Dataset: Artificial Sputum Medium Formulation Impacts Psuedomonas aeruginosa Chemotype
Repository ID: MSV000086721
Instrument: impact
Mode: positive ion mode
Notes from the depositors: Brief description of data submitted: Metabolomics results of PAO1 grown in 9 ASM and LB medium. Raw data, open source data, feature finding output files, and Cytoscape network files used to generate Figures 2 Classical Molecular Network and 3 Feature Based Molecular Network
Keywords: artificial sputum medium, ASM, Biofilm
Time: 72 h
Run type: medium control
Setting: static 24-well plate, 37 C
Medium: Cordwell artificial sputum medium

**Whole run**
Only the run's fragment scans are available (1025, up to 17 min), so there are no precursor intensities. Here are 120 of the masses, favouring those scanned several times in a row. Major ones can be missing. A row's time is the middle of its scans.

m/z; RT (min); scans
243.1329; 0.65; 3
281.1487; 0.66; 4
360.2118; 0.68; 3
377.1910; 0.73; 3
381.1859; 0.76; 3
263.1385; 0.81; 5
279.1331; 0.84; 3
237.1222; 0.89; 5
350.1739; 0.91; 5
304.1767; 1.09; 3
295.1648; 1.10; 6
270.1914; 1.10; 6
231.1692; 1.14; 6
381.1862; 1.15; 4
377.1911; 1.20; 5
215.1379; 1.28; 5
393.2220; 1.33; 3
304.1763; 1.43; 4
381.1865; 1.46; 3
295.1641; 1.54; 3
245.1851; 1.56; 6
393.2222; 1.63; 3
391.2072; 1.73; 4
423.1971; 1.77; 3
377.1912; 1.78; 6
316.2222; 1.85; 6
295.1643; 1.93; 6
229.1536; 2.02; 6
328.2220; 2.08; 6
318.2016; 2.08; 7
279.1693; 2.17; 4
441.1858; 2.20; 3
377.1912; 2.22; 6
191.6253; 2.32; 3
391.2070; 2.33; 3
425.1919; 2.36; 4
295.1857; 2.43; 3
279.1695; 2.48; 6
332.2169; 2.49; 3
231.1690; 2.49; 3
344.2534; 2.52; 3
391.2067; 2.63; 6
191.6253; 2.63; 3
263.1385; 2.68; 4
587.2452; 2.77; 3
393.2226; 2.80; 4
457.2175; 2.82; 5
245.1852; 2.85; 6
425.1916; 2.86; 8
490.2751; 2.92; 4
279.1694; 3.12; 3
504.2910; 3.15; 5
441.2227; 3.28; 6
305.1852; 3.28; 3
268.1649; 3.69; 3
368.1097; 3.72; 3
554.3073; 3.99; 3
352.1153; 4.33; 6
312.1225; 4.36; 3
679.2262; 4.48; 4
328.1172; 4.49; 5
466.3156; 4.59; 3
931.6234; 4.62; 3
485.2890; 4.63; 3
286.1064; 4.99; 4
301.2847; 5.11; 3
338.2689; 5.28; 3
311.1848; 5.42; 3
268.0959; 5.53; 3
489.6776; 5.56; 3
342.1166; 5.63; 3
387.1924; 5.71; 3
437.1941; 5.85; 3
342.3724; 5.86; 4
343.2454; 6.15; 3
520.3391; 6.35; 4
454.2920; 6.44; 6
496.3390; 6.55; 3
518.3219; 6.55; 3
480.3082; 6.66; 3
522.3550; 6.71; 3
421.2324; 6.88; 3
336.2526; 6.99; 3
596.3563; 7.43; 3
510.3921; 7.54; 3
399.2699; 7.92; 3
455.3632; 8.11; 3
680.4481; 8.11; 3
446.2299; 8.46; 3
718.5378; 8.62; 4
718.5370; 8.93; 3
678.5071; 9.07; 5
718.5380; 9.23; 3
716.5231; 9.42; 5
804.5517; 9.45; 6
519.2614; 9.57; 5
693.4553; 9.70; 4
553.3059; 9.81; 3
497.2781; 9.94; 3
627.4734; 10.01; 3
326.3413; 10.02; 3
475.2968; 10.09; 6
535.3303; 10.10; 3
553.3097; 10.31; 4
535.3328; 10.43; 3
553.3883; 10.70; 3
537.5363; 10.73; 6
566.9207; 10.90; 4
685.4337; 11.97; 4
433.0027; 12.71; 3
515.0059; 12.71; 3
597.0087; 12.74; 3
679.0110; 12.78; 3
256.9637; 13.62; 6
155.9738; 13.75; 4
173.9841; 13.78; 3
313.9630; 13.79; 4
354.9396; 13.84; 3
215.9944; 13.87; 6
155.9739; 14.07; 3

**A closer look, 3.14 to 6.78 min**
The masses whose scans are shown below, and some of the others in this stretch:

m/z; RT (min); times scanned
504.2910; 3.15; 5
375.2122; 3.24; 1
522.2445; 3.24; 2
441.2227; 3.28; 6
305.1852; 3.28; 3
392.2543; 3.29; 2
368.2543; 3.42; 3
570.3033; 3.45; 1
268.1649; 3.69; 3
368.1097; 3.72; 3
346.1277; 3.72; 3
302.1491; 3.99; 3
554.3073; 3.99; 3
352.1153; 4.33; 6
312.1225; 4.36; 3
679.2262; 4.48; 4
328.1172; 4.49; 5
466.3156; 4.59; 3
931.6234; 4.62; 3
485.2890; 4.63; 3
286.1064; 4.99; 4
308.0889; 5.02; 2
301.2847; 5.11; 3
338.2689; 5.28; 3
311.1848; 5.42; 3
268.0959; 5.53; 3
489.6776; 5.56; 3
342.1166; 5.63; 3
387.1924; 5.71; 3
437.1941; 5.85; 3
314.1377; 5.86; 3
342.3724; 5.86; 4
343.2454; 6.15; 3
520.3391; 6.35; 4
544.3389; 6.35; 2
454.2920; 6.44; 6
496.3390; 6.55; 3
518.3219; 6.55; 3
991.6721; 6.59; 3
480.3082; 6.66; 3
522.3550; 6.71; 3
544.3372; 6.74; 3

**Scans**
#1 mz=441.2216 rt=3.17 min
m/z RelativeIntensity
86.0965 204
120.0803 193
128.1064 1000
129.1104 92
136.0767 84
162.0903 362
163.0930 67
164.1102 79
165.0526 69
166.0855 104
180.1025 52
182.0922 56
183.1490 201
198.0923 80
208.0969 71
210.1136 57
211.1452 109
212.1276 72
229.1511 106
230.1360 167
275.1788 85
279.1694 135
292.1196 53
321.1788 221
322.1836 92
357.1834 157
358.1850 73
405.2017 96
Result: Best ion formula, uncertain: C21H33N2O8+.
Peaks: 405.2017 = C21H29N2O6+ loss of 2 H2O; 279.1694 = C15H23N2O3+; 212.1276 = C11H18NO3+; 208.0969 = C11H14NO3+; 183.1490 = C10H19N2O+; 180.1025 = C10H14NO2+; 166.0855 = C9H12NO2+; 162.0903 = C10H12NO+; 128.1064 = C7H14NO+; 120.0803 = C8H10N+; 86.0965 = C5H12N+

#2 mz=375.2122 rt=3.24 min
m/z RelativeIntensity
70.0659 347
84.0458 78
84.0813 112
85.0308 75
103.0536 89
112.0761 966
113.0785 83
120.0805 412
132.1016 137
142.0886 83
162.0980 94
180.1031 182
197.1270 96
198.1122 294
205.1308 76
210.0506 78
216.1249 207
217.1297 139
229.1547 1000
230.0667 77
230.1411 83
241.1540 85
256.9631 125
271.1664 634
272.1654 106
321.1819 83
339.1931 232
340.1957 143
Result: Ion C17H31N2O7+, likely [M+H]+ of C17H30N2O7; structure open.
Peaks: 321.1819 = C17H25N2O4+ loss of 3 H2O; 241.1540 = C12H21N2O3+; 229.1547 = C11H21N2O3+; 198.1122 = C10H16NO3+; 132.1016 = C6H14NO2+; 120.0805 = C8H10N+; 112.0761 = C6H10NO+; 103.0536 = C8H7+; 84.0813 = C5H10N+; 70.0659 = C4H8N+

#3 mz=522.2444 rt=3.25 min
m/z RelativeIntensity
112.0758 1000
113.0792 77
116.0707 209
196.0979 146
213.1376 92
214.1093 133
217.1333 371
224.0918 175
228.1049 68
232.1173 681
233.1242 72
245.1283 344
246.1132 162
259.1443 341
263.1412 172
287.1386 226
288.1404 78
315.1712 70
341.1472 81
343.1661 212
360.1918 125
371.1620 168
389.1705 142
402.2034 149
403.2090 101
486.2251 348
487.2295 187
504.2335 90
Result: Ion C25H36N3O9+, likely [M+H]+ of C25H35N3O9; structure open.
Peaks: 504.2335 = C25H34N3O8+ loss of H2O; 487.2295 = C25H33N3O7+•; 389.1705 = C20H25N2O6+; 371.1620 = C23H21N3O2+•; 360.1918 = C19H26N3O4+; 343.1661 = C19H23N2O4+; 315.1712 = C18H23N2O3+; 287.1386 = C16H19N2O3+; 263.1412 = C17H17N3+•; 259.1443 = C15H19N2O2+; 246.1132 = C14H16NO3+; 245.1283 = C14H17N2O2+; 232.1173 = C10H18NO5+; 224.0918 = C11H14NO4+; 217.1333 = C13H17N2O+; 214.1093 = C13H14N2O+•; 213.1376 = C14H17N2+; 116.0707 = C5H10NO2+; 112.0758 = C6H10NO+
Chance of each structure for C25H35N3O9 [M+H]+: 0.16 O=C(CN1CCCC1C(=O)NC(Cc1ccccc1)C(=O)N1CCCC1C(=O)O)C(O)C(O)C(O)CO (in silico); 0.84 none of these

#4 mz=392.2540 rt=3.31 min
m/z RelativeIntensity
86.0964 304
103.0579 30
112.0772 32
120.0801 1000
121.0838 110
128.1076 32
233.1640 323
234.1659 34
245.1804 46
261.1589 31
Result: Tentatively Phe-Leu-Ile, CCC(C)C(NC(=O)C(CC(C)C)NC(=O)C(N)Cc1ccccc1)C(=O)O or a related isomer (C21H33N3O4, [M+H]+). Likely class: Polypeptides.
Peaks: 233.1640 = C14H21N2O+; 120.0801 = C8H10N+; 86.0964 = C5H12N+

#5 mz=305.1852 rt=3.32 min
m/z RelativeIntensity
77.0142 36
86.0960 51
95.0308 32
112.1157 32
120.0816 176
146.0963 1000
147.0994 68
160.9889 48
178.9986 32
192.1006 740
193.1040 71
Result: Ion C17H25N2O3+, likely [M+H]+ of C17H24N2O3; structure open. Likely class: Carboxylic acids and derivatives. A better scan would help confirm this.
Peaks: 192.1006 = C11H14NO2+; 146.0963 = C10H12N+; 120.0816 = C8H10N+; 86.0960 = C5H12N+
Chance of each structure for C17H24N2O3 [M+H]+: 0.14 CC(NC(Cc1ccccc1)C(=O)O)C(=O)NC1CCCC1 (in silico); 0.86 none of these

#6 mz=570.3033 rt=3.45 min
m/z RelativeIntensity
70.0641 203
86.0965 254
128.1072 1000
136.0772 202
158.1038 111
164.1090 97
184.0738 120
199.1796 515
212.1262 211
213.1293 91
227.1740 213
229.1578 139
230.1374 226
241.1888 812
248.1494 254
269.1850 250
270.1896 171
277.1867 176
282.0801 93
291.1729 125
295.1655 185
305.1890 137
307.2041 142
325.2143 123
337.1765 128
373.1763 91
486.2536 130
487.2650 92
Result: Fragments with one fitting formula: 128.1072 C7H14NO+, 86.0965 C5H12N+. No confident formula. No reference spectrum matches.

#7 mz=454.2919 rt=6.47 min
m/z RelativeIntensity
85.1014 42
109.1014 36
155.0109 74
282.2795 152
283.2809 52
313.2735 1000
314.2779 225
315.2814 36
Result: LPE 16:0, C21H44NO7P, [M+H]+; lysophosphatidylethanolamine by its class-specific fragments.
Peaks: 313.2735 = C19H37O3+; 282.2795 = C18H36NO+; 155.0109 = C3H8O5P+; 85.1014 = C6H13+

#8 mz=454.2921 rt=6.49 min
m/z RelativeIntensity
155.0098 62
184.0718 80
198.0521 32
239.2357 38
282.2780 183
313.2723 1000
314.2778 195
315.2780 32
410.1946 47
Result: The ion is C21H45NO7P+. Likely class: Glycerophospholipids.
Peaks: 313.2723 = C19H37O3+; 282.2780 = C18H36NO+; 155.0098 = C3H8O5P+

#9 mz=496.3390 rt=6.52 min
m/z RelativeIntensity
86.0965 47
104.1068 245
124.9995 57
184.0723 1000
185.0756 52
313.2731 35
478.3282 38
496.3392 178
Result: Fragments are those of a lysophosphatidylcholine. Mass fits LPC 16:0, C24H50NO7P, as [M+H]+.
Peaks: 496.3392 = precursor; 184.0723 = C5H15NO4P+; 124.9995 = C2H6O4P+; 104.1068 = C5H14NO+; 86.0965 = C5H12N+

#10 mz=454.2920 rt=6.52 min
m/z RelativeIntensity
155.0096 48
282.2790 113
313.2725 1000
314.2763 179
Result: [M+H]+ of LPE 16:0, C21H44NO7P (rule-based lipid annotation). Branching and the place of the chain on the backbone are not determined.
Peaks: 313.2725 = C19H37O3+; 282.2790 = C18H36NO+; 155.0096 = C3H8O5P+

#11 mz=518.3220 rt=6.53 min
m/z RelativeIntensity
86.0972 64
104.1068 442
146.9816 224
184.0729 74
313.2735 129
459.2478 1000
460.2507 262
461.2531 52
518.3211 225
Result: Elutes with scan 9, and the two masses fit one molecule, C24H50NO7P, as [M+H]+ there and [M+Na]+ here. Lipid LPC 16:0 (C24H50NO7P, [M+Na]+), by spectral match. Class: lysophosphatidylcholine.
Peaks: 518.3211 = precursor; 459.2478 = C21H41NaO7P+ loss of C3H9N; 313.2735 = C19H37O3+; 146.9816 = C2H5NaO4P+; 104.1068 = C5H14NO+; 86.0972 = C5H12N+

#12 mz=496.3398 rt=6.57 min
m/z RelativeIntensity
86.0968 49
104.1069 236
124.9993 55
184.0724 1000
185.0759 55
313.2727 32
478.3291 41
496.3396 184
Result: lysophosphatidylcholine; LPC 16:0; C24H50NO7P; [M+H]+.
Peaks: 496.3396 = precursor; 478.3291 = C24H49NO6P+ loss of H2O; 184.0724 = C5H15NO4P+; 124.9993 = C2H6O4P+; 104.1069 = C5H14NO+; 86.0968 = C5H12N+

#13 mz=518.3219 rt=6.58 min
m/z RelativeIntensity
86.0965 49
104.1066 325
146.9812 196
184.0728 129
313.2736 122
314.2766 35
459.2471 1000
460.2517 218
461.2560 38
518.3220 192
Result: Appears at about the same time as scan 9, and together they fit one molecule, C24H50NO7P, as [M+H]+ there and [M+Na]+ here. C24H50NO7P, [M+Na]+: LPC 16:0 or an isomer (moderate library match). Branching and the place of the chain on the backbone are not determined. Class: lysophosphatidylcholine.
Peaks: 518.3220 = precursor; 459.2471 = C21H41NaO7P+ loss of C3H9N; 313.2736 = C19H37O3+; 146.9812 = C2H5NaO4P+; 104.1066 = C5H14NO+; 86.0965 = C5H12N+

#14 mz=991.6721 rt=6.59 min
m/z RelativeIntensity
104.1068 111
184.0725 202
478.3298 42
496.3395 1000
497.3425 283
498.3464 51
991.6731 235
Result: Appears at about the same time as scan 9, and the two masses fit one molecule, C24H50NO7P, as [M+H]+ there and [2M+H]+ here. So this ion is probably C48H101N2O14P2+.
Peaks: 991.6731 = precursor; 184.0725 = C5H15NO4P+; 104.1068 = C5H14NO+

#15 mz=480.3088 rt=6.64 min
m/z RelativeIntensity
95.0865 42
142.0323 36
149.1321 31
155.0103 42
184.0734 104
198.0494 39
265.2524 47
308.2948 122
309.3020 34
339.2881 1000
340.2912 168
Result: The ion is C23H47NO7P+. Likely class: Glycerophospholipids.
Peaks: 339.2881 = C21H39O3+; 308.2948 = C20H38NO+; 265.2524 = C18H33O+; 184.0734 = C5H15NO4P+; 155.0103 = C3H8O5P+

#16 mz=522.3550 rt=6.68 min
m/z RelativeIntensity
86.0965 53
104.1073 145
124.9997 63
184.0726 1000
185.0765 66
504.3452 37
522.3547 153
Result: Lipid: LPC 18:1 (C26H52NO7P, [M+H]+).
Peaks: 522.3547 = precursor; 184.0726 = C5H15NO4P+; 124.9997 = C2H6O4P+; 104.1073 = C5H14NO+; 86.0965 = C5H12N+

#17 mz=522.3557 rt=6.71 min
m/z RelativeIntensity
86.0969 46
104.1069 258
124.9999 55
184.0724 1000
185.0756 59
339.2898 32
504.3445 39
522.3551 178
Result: [M+H]+ of LPC 18:1, C26H52NO7P (rule-based lipid annotation).
Peaks: 522.3551 = precursor; 184.0724 = C5H15NO4P+; 124.9999 = C2H6O4P+; 104.1069 = C5H14NO+; 86.0969 = C5H12N+

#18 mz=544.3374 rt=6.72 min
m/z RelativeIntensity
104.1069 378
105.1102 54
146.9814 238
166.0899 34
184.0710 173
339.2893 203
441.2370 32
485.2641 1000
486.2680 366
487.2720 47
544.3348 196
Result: Appears at about the same time as scan 16, and the two masses fit one molecule, C26H52NO7P, as [M+H]+ there and [M+Na]+ here. That would make the ion C26H52NNaO7P+.
Peaks: 544.3348 = precursor; 485.2641 = C23H43NaO7P+ loss of C3H9N; 339.2893 = C21H39O3+; 146.9814 = C2H5NaO4P+; 104.1069 = C5H14NO+

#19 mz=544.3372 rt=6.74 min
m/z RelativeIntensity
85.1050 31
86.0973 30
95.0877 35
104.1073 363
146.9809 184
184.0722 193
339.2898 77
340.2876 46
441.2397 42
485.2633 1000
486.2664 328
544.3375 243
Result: Elutes with scan 16, and the two masses fit one molecule, C26H52NO7P, as [M+H]+ there and [M+Na]+ here. The ion is then C26H52NNaO7P+.
Peaks: 544.3375 = precursor; 485.2633 = C23H43NaO7P+ loss of C3H9N; 339.2898 = C21H39O3+; 146.9809 = C2H5NaO4P+; 104.1073 = C5H14NO+

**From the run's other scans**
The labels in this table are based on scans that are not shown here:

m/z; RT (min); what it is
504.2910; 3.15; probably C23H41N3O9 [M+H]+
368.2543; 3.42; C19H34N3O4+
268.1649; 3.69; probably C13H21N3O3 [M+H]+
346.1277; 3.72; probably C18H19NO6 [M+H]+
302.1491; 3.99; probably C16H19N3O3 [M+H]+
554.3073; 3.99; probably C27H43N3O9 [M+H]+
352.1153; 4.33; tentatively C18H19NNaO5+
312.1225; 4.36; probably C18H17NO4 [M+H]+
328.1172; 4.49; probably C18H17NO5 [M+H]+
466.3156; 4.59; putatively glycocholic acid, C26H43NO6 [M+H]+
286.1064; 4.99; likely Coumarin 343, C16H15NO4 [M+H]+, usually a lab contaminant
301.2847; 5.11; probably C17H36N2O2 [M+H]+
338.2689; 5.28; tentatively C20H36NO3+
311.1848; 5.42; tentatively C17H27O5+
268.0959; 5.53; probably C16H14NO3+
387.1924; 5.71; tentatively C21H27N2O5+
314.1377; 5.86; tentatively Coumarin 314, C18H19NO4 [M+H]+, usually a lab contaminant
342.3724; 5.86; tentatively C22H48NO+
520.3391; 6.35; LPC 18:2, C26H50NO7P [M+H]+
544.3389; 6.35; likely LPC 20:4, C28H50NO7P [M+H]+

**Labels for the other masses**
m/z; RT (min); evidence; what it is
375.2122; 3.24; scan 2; probably C17H30N2O7 [M+H]+
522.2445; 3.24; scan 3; probably C25H35N3O9 [M+H]+
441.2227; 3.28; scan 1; tentatively C21H33N2O8+
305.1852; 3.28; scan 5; probably C17H24N2O3 [M+H]+
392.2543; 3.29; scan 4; tentatively Phe-Leu-Ile or an isomer, C21H33N3O4 [M+H]+
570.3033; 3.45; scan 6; unlabelled
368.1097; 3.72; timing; probably [M+Na]+ of the molecule that gives 346.1277 (C18H19NO6)
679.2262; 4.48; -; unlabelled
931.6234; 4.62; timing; probably [2M+H]+ of the molecule that gives 466.3156 (putatively glycocholic acid)
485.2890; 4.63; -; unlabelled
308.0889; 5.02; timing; probably [M+Na]+ of the molecule that gives 286.1064 (likely Coumarin 343), usually a lab contaminant
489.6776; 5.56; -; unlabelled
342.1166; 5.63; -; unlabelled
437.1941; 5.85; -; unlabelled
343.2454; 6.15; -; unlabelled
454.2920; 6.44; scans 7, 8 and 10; LPE 16:0, C21H44NO7P [M+H]+
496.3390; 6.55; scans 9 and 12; LPC 16:0, C24H50NO7P [M+H]+
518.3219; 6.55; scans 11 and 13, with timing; probably [M+Na]+ of the molecule that gives 496.3390 (LPC 16:0)
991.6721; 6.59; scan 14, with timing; probably [2M+H]+ of the molecule that gives 496.3390 (LPC 16:0)
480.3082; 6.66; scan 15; C23H47NO7P+
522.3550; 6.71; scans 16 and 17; LPC 18:1, C26H52NO7P [M+H]+
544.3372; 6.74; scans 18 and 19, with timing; probably [M+Na]+ of the molecule that gives 522.3550 (LPC 18:1)

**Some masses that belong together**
- At 3.72 min, 2 masses probably come from one molecule, C18H19NO6: 346.1277 [M+H]+ and 368.1097 [M+Na]+.
- At 4.59 min, 2 masses probably come from one molecule, putatively glycocholic acid (C26H43NO6): 466.3156 [M+H]+ and 931.6234 [2M+H]+.
- At 4.99 min, 2 masses probably come from one molecule, likely Coumarin 343 (C16H15NO4), usually a lab contaminant: 286.1064 [M+H]+ and 308.0889 [M+Na]+.
- At 6.55 min, 3 masses probably come from one molecule, LPC 16:0 (C24H50NO7P): 496.3390 [M+H]+, 518.3219 [M+Na]+ and 991.6721 [2M+H]+.
- At 6.71 min, 2 masses probably come from one molecule, LPC 18:1 (C26H52NO7P): 522.3550 [M+H]+ and 544.3372 [M+Na]+.